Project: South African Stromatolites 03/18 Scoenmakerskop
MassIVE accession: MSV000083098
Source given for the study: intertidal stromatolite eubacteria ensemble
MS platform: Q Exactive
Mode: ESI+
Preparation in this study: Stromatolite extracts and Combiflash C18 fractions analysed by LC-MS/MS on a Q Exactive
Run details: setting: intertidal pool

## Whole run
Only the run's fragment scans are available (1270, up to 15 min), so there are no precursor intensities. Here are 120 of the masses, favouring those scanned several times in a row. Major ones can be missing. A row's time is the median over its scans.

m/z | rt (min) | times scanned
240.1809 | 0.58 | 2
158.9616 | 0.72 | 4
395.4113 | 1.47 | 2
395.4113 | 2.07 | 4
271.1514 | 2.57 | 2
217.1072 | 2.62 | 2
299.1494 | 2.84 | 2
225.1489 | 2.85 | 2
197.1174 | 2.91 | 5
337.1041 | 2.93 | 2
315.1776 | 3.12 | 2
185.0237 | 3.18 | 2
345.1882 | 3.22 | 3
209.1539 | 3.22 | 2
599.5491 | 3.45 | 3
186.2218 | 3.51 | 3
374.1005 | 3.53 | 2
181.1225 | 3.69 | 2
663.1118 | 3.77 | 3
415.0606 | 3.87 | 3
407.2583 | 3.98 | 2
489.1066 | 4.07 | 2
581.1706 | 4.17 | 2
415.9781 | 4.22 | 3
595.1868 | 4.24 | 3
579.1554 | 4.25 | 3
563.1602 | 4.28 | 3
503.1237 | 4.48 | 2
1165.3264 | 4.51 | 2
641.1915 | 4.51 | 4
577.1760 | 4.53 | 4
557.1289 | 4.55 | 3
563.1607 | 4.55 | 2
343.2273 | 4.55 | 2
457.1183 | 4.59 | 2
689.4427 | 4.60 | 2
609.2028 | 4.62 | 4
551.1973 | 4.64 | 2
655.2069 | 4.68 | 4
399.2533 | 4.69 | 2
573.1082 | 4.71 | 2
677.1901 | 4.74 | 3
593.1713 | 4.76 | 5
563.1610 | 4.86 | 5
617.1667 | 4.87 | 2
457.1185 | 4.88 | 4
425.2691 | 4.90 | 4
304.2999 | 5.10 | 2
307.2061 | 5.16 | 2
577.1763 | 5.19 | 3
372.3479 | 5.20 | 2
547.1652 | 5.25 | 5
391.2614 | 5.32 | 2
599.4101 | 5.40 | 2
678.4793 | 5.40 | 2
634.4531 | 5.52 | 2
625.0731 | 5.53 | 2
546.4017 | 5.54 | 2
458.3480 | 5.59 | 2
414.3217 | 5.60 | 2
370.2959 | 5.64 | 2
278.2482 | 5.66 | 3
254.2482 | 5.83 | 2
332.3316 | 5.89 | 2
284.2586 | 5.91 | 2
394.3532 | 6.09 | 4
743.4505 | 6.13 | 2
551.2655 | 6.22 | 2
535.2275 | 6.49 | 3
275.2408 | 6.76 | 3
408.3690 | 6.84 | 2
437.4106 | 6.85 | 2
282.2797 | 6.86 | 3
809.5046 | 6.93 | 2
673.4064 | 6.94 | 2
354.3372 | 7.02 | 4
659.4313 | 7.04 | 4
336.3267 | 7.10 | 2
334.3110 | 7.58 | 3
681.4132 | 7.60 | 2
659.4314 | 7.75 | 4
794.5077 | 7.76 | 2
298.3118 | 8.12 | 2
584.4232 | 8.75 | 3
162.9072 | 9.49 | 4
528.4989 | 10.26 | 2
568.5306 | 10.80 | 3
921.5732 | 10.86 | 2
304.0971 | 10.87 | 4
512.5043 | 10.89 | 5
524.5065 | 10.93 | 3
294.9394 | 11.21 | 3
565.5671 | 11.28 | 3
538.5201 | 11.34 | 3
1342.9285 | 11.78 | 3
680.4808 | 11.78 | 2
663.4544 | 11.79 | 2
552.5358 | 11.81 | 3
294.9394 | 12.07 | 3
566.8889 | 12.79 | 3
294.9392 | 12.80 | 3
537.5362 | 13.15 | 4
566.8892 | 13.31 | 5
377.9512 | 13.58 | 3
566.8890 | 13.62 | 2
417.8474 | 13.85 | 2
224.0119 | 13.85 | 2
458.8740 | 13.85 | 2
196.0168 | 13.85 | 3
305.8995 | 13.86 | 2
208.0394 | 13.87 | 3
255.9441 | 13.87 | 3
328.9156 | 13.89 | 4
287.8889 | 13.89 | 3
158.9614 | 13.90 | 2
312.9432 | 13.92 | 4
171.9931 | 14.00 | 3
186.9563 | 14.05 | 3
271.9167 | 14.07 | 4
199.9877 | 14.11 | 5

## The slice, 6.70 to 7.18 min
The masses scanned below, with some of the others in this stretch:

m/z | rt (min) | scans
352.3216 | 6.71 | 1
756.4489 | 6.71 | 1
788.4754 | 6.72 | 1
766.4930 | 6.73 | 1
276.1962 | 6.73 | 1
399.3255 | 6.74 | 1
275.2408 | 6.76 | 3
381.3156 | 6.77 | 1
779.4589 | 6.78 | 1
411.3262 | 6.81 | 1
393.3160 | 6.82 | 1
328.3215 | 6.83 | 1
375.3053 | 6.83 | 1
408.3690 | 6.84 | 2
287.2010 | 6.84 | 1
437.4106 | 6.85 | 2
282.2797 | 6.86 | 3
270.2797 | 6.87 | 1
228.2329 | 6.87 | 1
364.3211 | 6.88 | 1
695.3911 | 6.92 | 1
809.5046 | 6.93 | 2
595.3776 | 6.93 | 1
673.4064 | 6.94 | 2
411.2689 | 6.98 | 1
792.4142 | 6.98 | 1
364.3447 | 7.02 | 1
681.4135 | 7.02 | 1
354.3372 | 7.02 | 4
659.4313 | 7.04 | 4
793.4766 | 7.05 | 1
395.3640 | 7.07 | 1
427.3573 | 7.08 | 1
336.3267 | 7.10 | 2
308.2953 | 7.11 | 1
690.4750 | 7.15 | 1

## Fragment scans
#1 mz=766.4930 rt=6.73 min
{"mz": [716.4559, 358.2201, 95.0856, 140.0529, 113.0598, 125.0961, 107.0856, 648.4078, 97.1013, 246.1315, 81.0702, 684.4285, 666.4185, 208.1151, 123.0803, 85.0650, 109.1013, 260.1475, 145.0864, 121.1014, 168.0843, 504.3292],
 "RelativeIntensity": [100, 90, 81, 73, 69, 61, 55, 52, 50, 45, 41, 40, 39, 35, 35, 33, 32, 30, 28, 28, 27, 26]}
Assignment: By mass alone: 145.0864 C7H13O3+, 125.0961 C8H13O+, 123.0803 C8H11O+, 121.1014 C9H13+, 113.0598 C6H9O2+, 109.1013 C8H13+, 107.0856 C8H11+, 97.1013 C7H13+, 95.0856 C7H11+, 85.0650 C5H9O+, 81.0702 C6H9+. Formula: undetermined. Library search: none.

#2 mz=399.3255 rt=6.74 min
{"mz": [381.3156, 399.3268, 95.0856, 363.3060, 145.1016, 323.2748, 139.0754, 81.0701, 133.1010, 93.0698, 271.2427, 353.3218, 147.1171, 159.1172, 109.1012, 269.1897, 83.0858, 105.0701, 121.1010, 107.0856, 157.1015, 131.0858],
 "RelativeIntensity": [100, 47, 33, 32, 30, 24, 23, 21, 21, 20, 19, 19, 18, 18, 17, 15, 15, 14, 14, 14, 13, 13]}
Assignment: The ion is C27H43O2+. (p = 0.90).
Peaks:
81.0701 C6H9+
83.0858 C6H11+
93.0698 C7H9+
95.0856 C7H11+
105.0701 C8H9+
107.0856 C8H11+
109.1012 C8H13+
121.1010 C9H13+
131.0858 C10H11+
133.1010 C10H13+
139.0754 C8H11O2+
145.1016 C11H13+
147.1171 C11H15+
157.1015 C12H13+
159.1172 C12H15+
269.1897 C19H25O+
271.2427 C20H31+
323.2748 C24H35+ loss of C3H8O2
353.3218 C26H41+ loss of CH2O2
363.3060 C27H39+ loss of 2 H2O
381.3156 C27H41O+ loss of H2O
399.3268 precursor

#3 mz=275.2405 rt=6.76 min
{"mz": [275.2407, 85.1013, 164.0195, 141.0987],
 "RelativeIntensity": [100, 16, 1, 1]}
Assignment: Best ion formula, uncertain: C16H35OS+. (p = 0.52).
Peaks:
85.1013 C6H13+
275.2407 precursor

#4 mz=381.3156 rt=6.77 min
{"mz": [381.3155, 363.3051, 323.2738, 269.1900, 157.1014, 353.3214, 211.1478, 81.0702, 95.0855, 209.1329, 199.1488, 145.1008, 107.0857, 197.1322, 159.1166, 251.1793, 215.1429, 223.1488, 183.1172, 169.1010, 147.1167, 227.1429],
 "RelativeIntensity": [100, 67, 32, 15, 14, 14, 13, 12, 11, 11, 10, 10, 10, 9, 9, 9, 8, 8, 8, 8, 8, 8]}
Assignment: The ion is C27H41O+. (p = 1.00).
Peaks:
81.0702 C6H9+
95.0855 C7H11+
107.0857 C8H11+
145.1008 C11H13+
147.1167 C11H15+
157.1014 C12H13+
159.1166 C12H15+
169.1010 C13H13+
183.1172 C14H15+
197.1322 C15H17+
199.1488 C15H19+
209.1329 C16H17+
211.1478 C16H19+
215.1429 C15H19O+
223.1488 C17H19+
227.1429 C16H19O+
251.1793 C19H23+
269.1900 C19H25O+
323.2738 C24H35+ loss of C3H6O
353.3214 C26H41+ loss of CO
363.3051 C27H39+ loss of H2O
381.3155 precursor

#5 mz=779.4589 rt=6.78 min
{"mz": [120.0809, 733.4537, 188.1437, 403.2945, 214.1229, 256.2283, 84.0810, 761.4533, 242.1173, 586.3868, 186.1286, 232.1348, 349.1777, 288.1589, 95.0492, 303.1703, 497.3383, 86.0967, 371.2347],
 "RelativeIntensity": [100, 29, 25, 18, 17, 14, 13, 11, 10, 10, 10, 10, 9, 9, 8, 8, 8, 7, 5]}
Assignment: Mass differences fit CH2O2 to 733.4537. By mass alone: 120.0809 C8H10N+, 95.0492 C6H7O+, 86.0967 C5H12N+, 84.0810 C5H10N+. Formula: undetermined. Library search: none.

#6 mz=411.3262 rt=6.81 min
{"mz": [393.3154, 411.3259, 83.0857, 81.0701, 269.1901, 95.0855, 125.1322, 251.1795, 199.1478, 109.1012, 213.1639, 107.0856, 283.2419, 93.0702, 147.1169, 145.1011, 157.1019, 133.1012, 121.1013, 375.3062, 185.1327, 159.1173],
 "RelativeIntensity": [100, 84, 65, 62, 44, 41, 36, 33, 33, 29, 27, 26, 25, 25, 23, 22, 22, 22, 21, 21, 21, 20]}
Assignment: The ion is C28H43O2+. (p = 1.00).
Peaks:
81.0701 C6H9+
83.0857 C6H11+
93.0702 C7H9+
95.0855 C7H11+
107.0856 C8H11+
109.1012 C8H13+
121.1013 C9H13+
125.1322 C9H17+
133.1012 C10H13+
145.1011 C11H13+
147.1169 C11H15+
157.1019 C12H13+
159.1173 C12H15+
185.1327 C14H17+
199.1478 C15H19+
213.1639 C16H21+
251.1795 C19H23+
269.1901 C19H25O+
283.2419 C21H31+
375.3062 C28H39+ loss of 2 H2O
393.3154 C28H41O+ loss of H2O
411.3259 precursor

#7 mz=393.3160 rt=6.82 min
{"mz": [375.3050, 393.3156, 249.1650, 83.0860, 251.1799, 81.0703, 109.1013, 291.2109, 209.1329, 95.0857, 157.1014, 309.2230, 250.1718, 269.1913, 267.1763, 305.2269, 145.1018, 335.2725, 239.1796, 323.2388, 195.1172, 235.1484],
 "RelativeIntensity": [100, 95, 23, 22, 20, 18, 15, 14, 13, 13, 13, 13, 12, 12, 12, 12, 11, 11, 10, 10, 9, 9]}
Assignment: The ion is C28H41O+. (p = 0.99).
Peaks:
81.0703 C6H9+
83.0860 C6H11+
95.0857 C7H11+
109.1013 C8H13+
145.1018 C11H13+
157.1014 C12H13+
195.1172 C15H15+
209.1329 C16H17+
235.1484 C18H19+
239.1796 C18H23+
249.1650 C19H21+
250.1718 C19H22+•
251.1799 C19H23+
269.1913 C19H25O+
291.2109 C22H27+
305.2269 C23H29+ loss of C5H12O
375.3050 C28H39+ loss of H2O
393.3156 precursor

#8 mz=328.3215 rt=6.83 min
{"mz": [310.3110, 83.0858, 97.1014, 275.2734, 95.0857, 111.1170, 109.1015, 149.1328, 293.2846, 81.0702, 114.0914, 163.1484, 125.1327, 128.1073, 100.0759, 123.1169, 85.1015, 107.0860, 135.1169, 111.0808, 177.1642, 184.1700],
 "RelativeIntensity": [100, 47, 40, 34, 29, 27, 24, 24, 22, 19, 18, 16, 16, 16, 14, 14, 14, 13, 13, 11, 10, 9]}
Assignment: The ion is C20H42NO2+. (p = 0.98).
Peaks:
81.0702 C6H9+
83.0858 C6H11+
85.1015 C6H13+
95.0857 C7H11+
97.1014 C7H13+
100.0759 C5H10NO+
107.0860 C8H11+
109.1015 C8H13+
111.0808 C7H11O+
111.1170 C8H15+
114.0914 C6H12NO+
123.1169 C9H15+
125.1327 C9H17+
128.1073 C7H14NO+
135.1169 C10H15+
149.1328 C11H17+
163.1484 C12H19+
177.1642 C13H21+
184.1700 C11H22NO+
275.2734 C20H35+ loss of 2 H2O + NH3
293.2846 C20H37O+ loss of H2O + NH3
310.3110 C20H40NO+ loss of H2O

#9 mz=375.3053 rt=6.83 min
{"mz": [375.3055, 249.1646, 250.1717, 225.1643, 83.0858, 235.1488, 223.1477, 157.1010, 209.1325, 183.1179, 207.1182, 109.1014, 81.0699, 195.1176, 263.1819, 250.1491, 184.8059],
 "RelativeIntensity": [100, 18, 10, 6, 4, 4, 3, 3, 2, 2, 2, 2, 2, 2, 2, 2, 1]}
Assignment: Best ion formula, uncertain: C28H39+. (p = 0.77).
Peaks:
81.0699 C6H9+
83.0858 C6H11+
109.1014 C8H13+
157.1010 C12H13+
183.1179 C14H15+
195.1176 C15H15+
209.1325 C16H17+
223.1477 C17H19+
225.1643 C17H21+
235.1488 C18H19+
249.1646 C19H21+
250.1717 C19H22+•
375.3055 precursor

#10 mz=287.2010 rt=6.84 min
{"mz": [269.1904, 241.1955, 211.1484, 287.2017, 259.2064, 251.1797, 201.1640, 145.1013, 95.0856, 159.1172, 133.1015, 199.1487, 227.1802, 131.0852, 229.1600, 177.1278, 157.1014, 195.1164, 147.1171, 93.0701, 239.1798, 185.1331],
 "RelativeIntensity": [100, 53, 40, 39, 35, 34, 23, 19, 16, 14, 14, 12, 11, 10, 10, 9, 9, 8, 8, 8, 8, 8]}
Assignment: The ion is C19H27O2+. (p = 1.00).
Peaks:
93.0701 C7H9+
95.0856 C7H11+
131.0852 C10H11+
133.1015 C10H13+
145.1013 C11H13+
147.1171 C11H15+
157.1014 C12H13+
159.1172 C12H15+
177.1278 C12H17O+
185.1331 C14H17+
199.1487 C15H19+ loss of C4H8O2
201.1640 C15H21+ loss of C4H6O2
211.1484 C16H19+ loss of C3H8O2
227.1802 C17H23+ loss of C2H4O2
229.1600 C16H21O+ loss of C3H6O
239.1798 C18H23+ loss of CH4O2
241.1955 C18H25+ loss of CH2O2
251.1797 C19H23+ loss of 2 H2O
259.2064 C18H27O+ loss of CO
269.1904 C19H25O+ loss of H2O
287.2017 precursor

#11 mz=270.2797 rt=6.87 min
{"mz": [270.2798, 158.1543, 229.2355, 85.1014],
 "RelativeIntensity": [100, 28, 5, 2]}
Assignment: The ion is C17H36NO+. (p = 0.97).
Ranked candidates for C17H35NO [M+H]+:
N-(propan-2-yl)tetradecanamide, CCCCCCCCCCCCCC(=O)NC(C)C: 0.14
N-octylnonanamide, CCCCCCCCNC(=O)CCCCCCCC: 0.04
something else: 0.82
Peaks:
85.1014 C6H13+
158.1543 C9H20NO+
270.2798 precursor

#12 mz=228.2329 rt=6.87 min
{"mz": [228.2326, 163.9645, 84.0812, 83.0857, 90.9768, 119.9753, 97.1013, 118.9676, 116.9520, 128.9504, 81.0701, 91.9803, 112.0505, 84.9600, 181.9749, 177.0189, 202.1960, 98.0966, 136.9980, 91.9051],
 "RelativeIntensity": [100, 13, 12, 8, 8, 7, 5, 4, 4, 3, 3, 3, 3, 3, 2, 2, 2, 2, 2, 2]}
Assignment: Best ion formula, uncertain: C14H30NO+. This scan alone may not settle the call.

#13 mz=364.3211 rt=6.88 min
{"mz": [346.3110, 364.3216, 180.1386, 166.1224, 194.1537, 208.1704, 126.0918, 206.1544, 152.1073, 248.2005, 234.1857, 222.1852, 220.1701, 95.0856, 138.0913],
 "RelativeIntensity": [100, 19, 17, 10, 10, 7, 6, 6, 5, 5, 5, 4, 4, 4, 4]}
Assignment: The ion is C23H42NO2+. (p = 1.00).
Peaks:
95.0856 C7H11+
126.0918 C7H12NO+
138.0913 C8H12NO+
152.1073 C9H14NO+
166.1224 C10H16NO+
180.1386 C11H18NO+
194.1537 C12H20NO+
206.1544 C13H20NO+
208.1704 C13H22NO+
220.1701 C14H22NO+
222.1852 C14H24NO+
234.1857 C15H24NO+
248.2005 C16H26NO+
346.3110 C23H40NO+ loss of H2O
364.3216 precursor

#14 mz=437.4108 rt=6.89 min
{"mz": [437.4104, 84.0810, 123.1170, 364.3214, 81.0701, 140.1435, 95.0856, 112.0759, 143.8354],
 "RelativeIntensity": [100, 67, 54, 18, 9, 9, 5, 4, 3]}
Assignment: Ion C27H53N2O2+, likely [M+H]+ of C27H52N2O2; structure open. (p = 0.87).
Ranked candidates for C27H52N2O2 [M+H]+:
CCCCCCCCCCCCCCCCC(=O)C(=O)NC1CC(C)(C)NC(C)(C)C1 (in silico): 0.13
CCCCCCC(O)CC=CCCCCCCCC(=O)NC1CC(C)(C)NC(C)(C)C1 (in silico): 0.07
something else: 0.80
Peaks:
81.0701 C6H9+
84.0810 C5H10N+
95.0856 C7H11+
112.0759 C6H10NO+
123.1170 C9H15+
140.1435 C9H18N+
364.3214 C23H42NO2+ loss of C4H11N
437.4104 precursor

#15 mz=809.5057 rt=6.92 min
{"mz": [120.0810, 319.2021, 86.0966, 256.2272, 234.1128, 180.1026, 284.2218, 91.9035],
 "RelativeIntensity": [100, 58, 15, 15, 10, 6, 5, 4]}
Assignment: By mass alone: 120.0810 C8H10N+, 86.0966 C5H12N+. Formula: undetermined. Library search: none.

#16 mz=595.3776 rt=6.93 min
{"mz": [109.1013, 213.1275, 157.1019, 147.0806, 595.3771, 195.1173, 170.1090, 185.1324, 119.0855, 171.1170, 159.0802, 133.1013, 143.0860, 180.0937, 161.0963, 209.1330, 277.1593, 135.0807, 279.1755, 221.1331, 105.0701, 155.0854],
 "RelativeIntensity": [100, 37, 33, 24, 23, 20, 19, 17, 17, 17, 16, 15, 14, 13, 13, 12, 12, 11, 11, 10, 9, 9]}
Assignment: By mass alone: 171.1170 C13H15+, 159.0802 C11H11O+, 157.1019 C12H13+, 155.0854 C12H11+, 143.0860 C11H11+, 135.0807 C9H11O+, 133.1013 C10H13+, 119.0855 C9H11+, 109.1013 C8H13+, 105.0701 C8H9+. Ranked ion formulas (unconfirmed): C40H51O4+, score 0.27. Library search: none.

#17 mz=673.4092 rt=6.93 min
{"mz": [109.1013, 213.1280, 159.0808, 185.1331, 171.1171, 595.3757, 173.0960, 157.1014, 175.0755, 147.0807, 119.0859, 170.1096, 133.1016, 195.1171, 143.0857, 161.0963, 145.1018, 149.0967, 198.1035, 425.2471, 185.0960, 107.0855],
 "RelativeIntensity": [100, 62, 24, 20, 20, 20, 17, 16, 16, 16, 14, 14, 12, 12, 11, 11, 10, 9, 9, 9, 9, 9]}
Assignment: Ranked ion formulas (unconfirmed): C42H57O7+, score 0.63. Top candidate: [M+H]+ of C42H56O7. Assuming C42H57O7+: assigned product ions: 425.2471 C30H33O2+, 213.1280 C15H17O+, 195.1171 C15H15+, 185.1331 C14H17+, 185.0960 C13H13O+, 175.0755 C11H11O2+, 173.0960 C12H13O+, 171.1171 C13H15+, 161.0963 C11H13O+, 159.0808 C11H11O+, 157.1014 C12H13+, 149.0967 C10H13O+, 147.0807 C10H11O+, 145.1018 C11H13+, 143.0857 C11H11+, 133.1016 C10H13+, 119.0859 C9H11+, 109.1013 C8H13+, 107.0855 C8H11+. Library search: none. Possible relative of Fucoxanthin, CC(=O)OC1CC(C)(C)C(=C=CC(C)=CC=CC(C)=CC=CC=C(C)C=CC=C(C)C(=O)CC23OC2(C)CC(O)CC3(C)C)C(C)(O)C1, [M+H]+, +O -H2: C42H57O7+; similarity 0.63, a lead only.

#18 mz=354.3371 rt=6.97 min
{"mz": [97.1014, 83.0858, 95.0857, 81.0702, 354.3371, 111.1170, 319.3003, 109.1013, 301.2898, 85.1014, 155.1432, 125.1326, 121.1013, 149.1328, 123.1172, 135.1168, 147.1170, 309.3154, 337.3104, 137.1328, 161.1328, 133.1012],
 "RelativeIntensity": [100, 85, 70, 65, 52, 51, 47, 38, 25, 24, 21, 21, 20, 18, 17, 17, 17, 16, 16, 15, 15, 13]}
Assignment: The ion is C22H44NO2+. (p = 0.96).
Peaks:
81.0702 C6H9+
83.0858 C6H11+
85.1014 C6H13+
95.0857 C7H11+
97.1014 C7H13+
109.1013 C8H13+
111.1170 C8H15+
121.1013 C9H13+
123.1172 C9H15+
125.1326 C9H17+
133.1012 C10H13+
135.1168 C10H15+
137.1328 C10H17+
147.1170 C11H15+
149.1328 C11H17+
155.1432 C10H19O+
161.1328 C12H17+
301.2898 C22H37+ loss of 2 H2O + NH3
309.3154 C21H41O+ loss of CH3NO
319.3003 C22H39O+ loss of H2O + NH3
337.3104 C22H41O2+ loss of NH3
354.3371 precursor

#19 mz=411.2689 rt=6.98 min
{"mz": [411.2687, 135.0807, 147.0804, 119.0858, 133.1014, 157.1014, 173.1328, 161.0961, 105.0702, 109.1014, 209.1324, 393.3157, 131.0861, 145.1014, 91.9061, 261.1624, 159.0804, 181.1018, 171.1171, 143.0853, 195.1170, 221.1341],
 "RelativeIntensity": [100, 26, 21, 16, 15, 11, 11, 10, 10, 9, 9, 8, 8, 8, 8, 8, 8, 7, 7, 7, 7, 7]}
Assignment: Ranked ion formulas (unconfirmed): C30H35O+, score 0.51. Assuming C30H35O+: assigned product ions: 209.1324 C16H17+, 195.1170 C15H15+, 181.1018 C14H13+, 173.1328 C13H17+, 171.1171 C13H15+, 161.0961 C11H13O+, 159.0804 C11H11O+, 157.1014 C12H13+, 147.0804 C10H11O+, 145.1014 C11H13+, 143.0853 C11H11+, 135.0807 C9H11O+, 133.1014 C10H13+, 131.0861 C10H11+, 119.0858 C9H11+, 109.1014 C8H13+, 105.0702 C8H9+. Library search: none.

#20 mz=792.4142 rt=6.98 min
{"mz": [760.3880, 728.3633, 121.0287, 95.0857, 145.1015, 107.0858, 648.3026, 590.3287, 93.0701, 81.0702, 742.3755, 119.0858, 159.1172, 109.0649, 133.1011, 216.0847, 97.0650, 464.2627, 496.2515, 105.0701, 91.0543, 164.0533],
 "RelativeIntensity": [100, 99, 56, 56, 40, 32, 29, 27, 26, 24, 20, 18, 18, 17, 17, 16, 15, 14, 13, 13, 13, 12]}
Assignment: Mass differences fit CH4O to 760.3880. By mass alone: 159.1172 C12H15+, 145.1015 C11H13+, 133.1011 C10H13+, 119.0858 C9H11+, 109.0649 C7H9O+, 107.0858 C8H11+, 105.0701 C8H9+, 97.0650 C6H9O+, 95.0857 C7H11+, 93.0701 C7H9+, 91.0543 C7H7+, 81.0702 C6H9+. Formula: undetermined. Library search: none.

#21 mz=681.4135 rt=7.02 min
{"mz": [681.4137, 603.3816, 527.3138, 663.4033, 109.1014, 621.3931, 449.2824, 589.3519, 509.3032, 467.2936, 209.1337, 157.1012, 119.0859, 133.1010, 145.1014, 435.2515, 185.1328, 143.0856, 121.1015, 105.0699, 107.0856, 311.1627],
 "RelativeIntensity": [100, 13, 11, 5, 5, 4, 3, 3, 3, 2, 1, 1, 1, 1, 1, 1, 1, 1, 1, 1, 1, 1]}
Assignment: Ion C42H58NaO6+, likely [M+Na]+ of C42H58O6; structure open. (p = 0.99).
Peaks:
105.0699 C8H9+
107.0856 C8H11+
109.1014 C8H13+
119.0859 C9H11+
121.1015 C9H13+
133.1010 C10H13+
143.0856 C11H11+
145.1014 C11H13+
157.1012 C12H13+
185.1328 C14H17+
209.1337 C16H17+
311.1627 C18H24NaO3+
435.2515 C26H36NaO4+
449.2824 C31H38NaO+
509.3032 C33H42NaO3+
527.3138 C33H44NaO4+
603.3816 C40H52NaO3+ loss of C2H6O3
621.3931 C40H54NaO4+ loss of C2H4O2
663.4033 C42H56NaO5+ loss of H2O
681.4137 precursor

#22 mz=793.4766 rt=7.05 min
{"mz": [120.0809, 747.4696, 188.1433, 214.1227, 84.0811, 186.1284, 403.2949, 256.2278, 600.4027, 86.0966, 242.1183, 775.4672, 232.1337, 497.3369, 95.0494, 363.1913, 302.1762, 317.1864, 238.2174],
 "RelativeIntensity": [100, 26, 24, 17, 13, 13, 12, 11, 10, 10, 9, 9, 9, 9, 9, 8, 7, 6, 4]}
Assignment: Ion C44H65N4O9+, likely [M+H]+ of C44H64N4O9; structure open. (p = 0.97).
Peaks:
84.0811 C5H10N+
86.0966 C5H12N+
95.0494 C6H7O+
120.0809 C8H10N+
186.1284 C13H16N+
188.1433 C13H18N+
214.1227 C14H16NO+
232.1337 C14H18NO2+
238.2174 C15H28NO+
242.1183 C15H16NO2+
256.2278 C15H30NO2+
302.1762 C18H24NO3+
317.1864 C18H25N2O3+
363.1913 C19H27N2O5+
403.2949 C24H39N2O3+
497.3369 C30H45N2O4+
747.4696 C43H63N4O7+ loss of CH2O2
775.4672 C44H63N4O8+ loss of H2O

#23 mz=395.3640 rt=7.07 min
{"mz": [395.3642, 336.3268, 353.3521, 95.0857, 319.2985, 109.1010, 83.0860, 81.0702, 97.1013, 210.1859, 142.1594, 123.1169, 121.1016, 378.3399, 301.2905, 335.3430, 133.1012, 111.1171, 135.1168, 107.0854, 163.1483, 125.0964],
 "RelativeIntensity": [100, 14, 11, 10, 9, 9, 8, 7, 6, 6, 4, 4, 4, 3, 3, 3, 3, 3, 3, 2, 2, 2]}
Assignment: Best ion formula, uncertain: C24H47N2O2+. (p = 0.78).
Peaks:
81.0702 C6H9+
83.0860 C6H11+
95.0857 C7H11+
97.1013 C7H13+
107.0854 C8H11+
109.1010 C8H13+
111.1171 C8H15+
121.1016 C9H13+
123.1169 C9H15+
125.0964 C8H13O+
133.1012 C10H13+
135.1168 C10H15+
142.1594 C9H20N+
163.1483 C12H19+
210.1859 C13H24NO+
335.3430 C22H43N2+ loss of C2H4O2
336.3268 C22H42NO+ loss of C2H5NO
353.3521 C22H45N2O+ loss of C2H2O
395.3642 precursor

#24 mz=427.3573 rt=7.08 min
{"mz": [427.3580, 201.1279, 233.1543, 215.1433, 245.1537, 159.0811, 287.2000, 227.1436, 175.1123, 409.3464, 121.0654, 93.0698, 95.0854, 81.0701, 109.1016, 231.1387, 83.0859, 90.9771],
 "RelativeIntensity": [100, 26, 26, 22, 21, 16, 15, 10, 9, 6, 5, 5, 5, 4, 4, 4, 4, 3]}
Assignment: The ion is C29H47O2+. (p = 1.00).
Peaks:
81.0701 C6H9+
83.0859 C6H11+
93.0698 C7H9+
95.0854 C7H11+
109.1016 C8H13+
121.0654 C8H9O+
159.0811 C11H11O+
175.1123 C12H15O+
201.1279 C14H17O+
215.1433 C15H19O+
227.1436 C16H19O+
231.1387 C15H19O2+
233.1543 C15H21O2+
245.1537 C16H21O2+
287.2000 C19H27O2+
409.3464 C29H45O+ loss of H2O
427.3580 precursor

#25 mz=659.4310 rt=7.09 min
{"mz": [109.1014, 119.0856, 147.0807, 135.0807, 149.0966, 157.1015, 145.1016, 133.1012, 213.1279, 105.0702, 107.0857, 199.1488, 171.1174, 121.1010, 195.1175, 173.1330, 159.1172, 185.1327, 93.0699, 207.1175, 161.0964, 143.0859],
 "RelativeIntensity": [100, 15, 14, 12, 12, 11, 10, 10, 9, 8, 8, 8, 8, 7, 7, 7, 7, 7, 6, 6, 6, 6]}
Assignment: Appears at about the same time as scan 21, and together they fit one molecule, C42H58O6, as [M+Na]+ there and [M+H]+ here. Putatively Fucoxanthin (C42H58O6, [M+H]+): CC(=O)OC1CC(C)(C)C(=C=CC(C)=CC=CC(C)=CC=CC=C(C)C=CC=C(C)C(=O)CC23OC2(C)CC(O)CC3(C)C)C(C)(O)C1 A positional isomer or stereoisomer could give the same spectrum.
Peaks:
93.0699 C7H9+
105.0702 C8H9+
107.0857 C8H11+
109.1014 C8H13+
119.0856 C9H11+
121.1010 C9H13+
133.1012 C10H13+
135.0807 C9H11O+
143.0859 C11H11+
145.1016 C11H13+
147.0807 C10H11O+
149.0966 C10H13O+
157.1015 C12H13+
159.1172 C12H15+
161.0964 C11H13O+
171.1174 C13H15+
173.1330 C13H17+
185.1327 C14H17+
195.1175 C15H15+
199.1488 C15H19+
207.1175 C16H15+
213.1279 C15H17O+

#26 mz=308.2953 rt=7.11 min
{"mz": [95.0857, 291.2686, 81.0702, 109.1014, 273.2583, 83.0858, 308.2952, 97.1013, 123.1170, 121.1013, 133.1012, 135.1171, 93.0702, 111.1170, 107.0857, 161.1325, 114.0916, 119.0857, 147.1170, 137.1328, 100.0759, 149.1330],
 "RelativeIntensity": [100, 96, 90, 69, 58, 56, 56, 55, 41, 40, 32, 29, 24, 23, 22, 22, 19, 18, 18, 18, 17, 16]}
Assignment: Ion C20H38NO+, likely [M+H]+ of C20H37NO; structure open. (p = 0.89).
Peaks:
81.0702 C6H9+
83.0858 C6H11+
93.0702 C7H9+
95.0857 C7H11+
97.1013 C7H13+
100.0759 C5H10NO+
107.0857 C8H11+
109.1014 C8H13+
111.1170 C8H15+
114.0916 C6H12NO+
119.0857 C9H11+
121.1013 C9H13+
123.1170 C9H15+
133.1012 C10H13+
135.1171 C10H15+
137.1328 C10H17+
147.1170 C11H15+
149.1330 C11H17+
161.1325 C12H17+
273.2583 C20H33+ loss of H2O + NH3
291.2686 C20H35O+ loss of NH3
308.2952 precursor

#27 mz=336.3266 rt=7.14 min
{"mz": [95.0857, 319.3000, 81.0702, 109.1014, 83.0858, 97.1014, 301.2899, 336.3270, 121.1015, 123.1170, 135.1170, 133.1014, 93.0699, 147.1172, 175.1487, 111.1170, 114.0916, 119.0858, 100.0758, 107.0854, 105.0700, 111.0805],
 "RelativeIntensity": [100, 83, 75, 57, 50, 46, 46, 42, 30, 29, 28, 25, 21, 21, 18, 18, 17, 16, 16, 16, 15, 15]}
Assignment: The ion is C22H42NO+. (p = 0.99).
Peaks:
81.0702 C6H9+
83.0858 C6H11+
93.0699 C7H9+
95.0857 C7H11+
97.1014 C7H13+
100.0758 C5H10NO+
105.0700 C8H9+
107.0854 C8H11+
109.1014 C8H13+
111.0805 C7H11O+
111.1170 C8H15+
114.0916 C6H12NO+
119.0858 C9H11+
121.1015 C9H13+
123.1170 C9H15+
133.1014 C10H13+
135.1170 C10H15+
147.1172 C11H15+
175.1487 C13H19+
301.2899 C22H37+ loss of H2O + NH3
319.3000 C22H39O+ loss of NH3
336.3270 precursor

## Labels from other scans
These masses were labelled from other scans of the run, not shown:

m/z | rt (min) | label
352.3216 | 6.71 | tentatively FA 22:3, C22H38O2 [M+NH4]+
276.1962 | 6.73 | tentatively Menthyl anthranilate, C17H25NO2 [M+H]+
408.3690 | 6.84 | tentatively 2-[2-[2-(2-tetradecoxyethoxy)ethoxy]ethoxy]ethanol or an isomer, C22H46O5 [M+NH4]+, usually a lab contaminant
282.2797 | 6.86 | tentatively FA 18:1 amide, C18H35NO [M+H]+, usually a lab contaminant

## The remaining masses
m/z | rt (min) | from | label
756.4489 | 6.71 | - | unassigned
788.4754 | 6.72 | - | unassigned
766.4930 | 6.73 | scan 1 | unassigned
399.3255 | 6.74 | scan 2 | C27H43O2+
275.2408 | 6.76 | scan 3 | tentatively C16H35OS+
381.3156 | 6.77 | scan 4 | C27H41O+
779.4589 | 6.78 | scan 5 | unassigned
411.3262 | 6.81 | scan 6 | C28H43O2+
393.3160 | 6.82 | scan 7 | C28H41O+
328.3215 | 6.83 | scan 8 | C20H42NO2+
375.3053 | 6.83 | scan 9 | tentatively C28H39+
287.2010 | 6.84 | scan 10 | C19H27O2+
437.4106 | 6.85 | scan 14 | probably C27H52N2O2 [M+H]+
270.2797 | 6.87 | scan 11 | C17H36NO+
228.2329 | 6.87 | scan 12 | tentatively C14H30NO+
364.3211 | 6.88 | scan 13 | C23H42NO2+
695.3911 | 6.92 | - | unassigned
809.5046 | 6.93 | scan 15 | unassigned
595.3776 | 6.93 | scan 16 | unassigned
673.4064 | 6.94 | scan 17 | unassigned
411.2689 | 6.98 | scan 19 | unassigned
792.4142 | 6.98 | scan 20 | unassigned
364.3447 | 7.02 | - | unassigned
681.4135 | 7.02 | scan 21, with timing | probably [M+Na]+ of the molecule that gives 659.4313 (putatively Fucoxanthin)
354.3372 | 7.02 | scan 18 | C22H44NO2+
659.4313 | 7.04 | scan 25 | putatively Fucoxanthin, C42H58O6 [M+H]+
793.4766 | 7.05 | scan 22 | probably C44H64N4O9 [M+H]+
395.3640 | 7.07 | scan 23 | tentatively C24H47N2O2+
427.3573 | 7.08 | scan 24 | C29H47O2+
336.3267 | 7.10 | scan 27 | C22H42NO+
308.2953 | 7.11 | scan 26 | probably C20H37NO [M+H]+
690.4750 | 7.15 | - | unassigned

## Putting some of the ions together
- At 7.04 min, 2 masses probably come from one molecule, putatively Fucoxanthin (C42H58O6): 659.4313 [M+H]+ and 681.4135 [M+Na]+.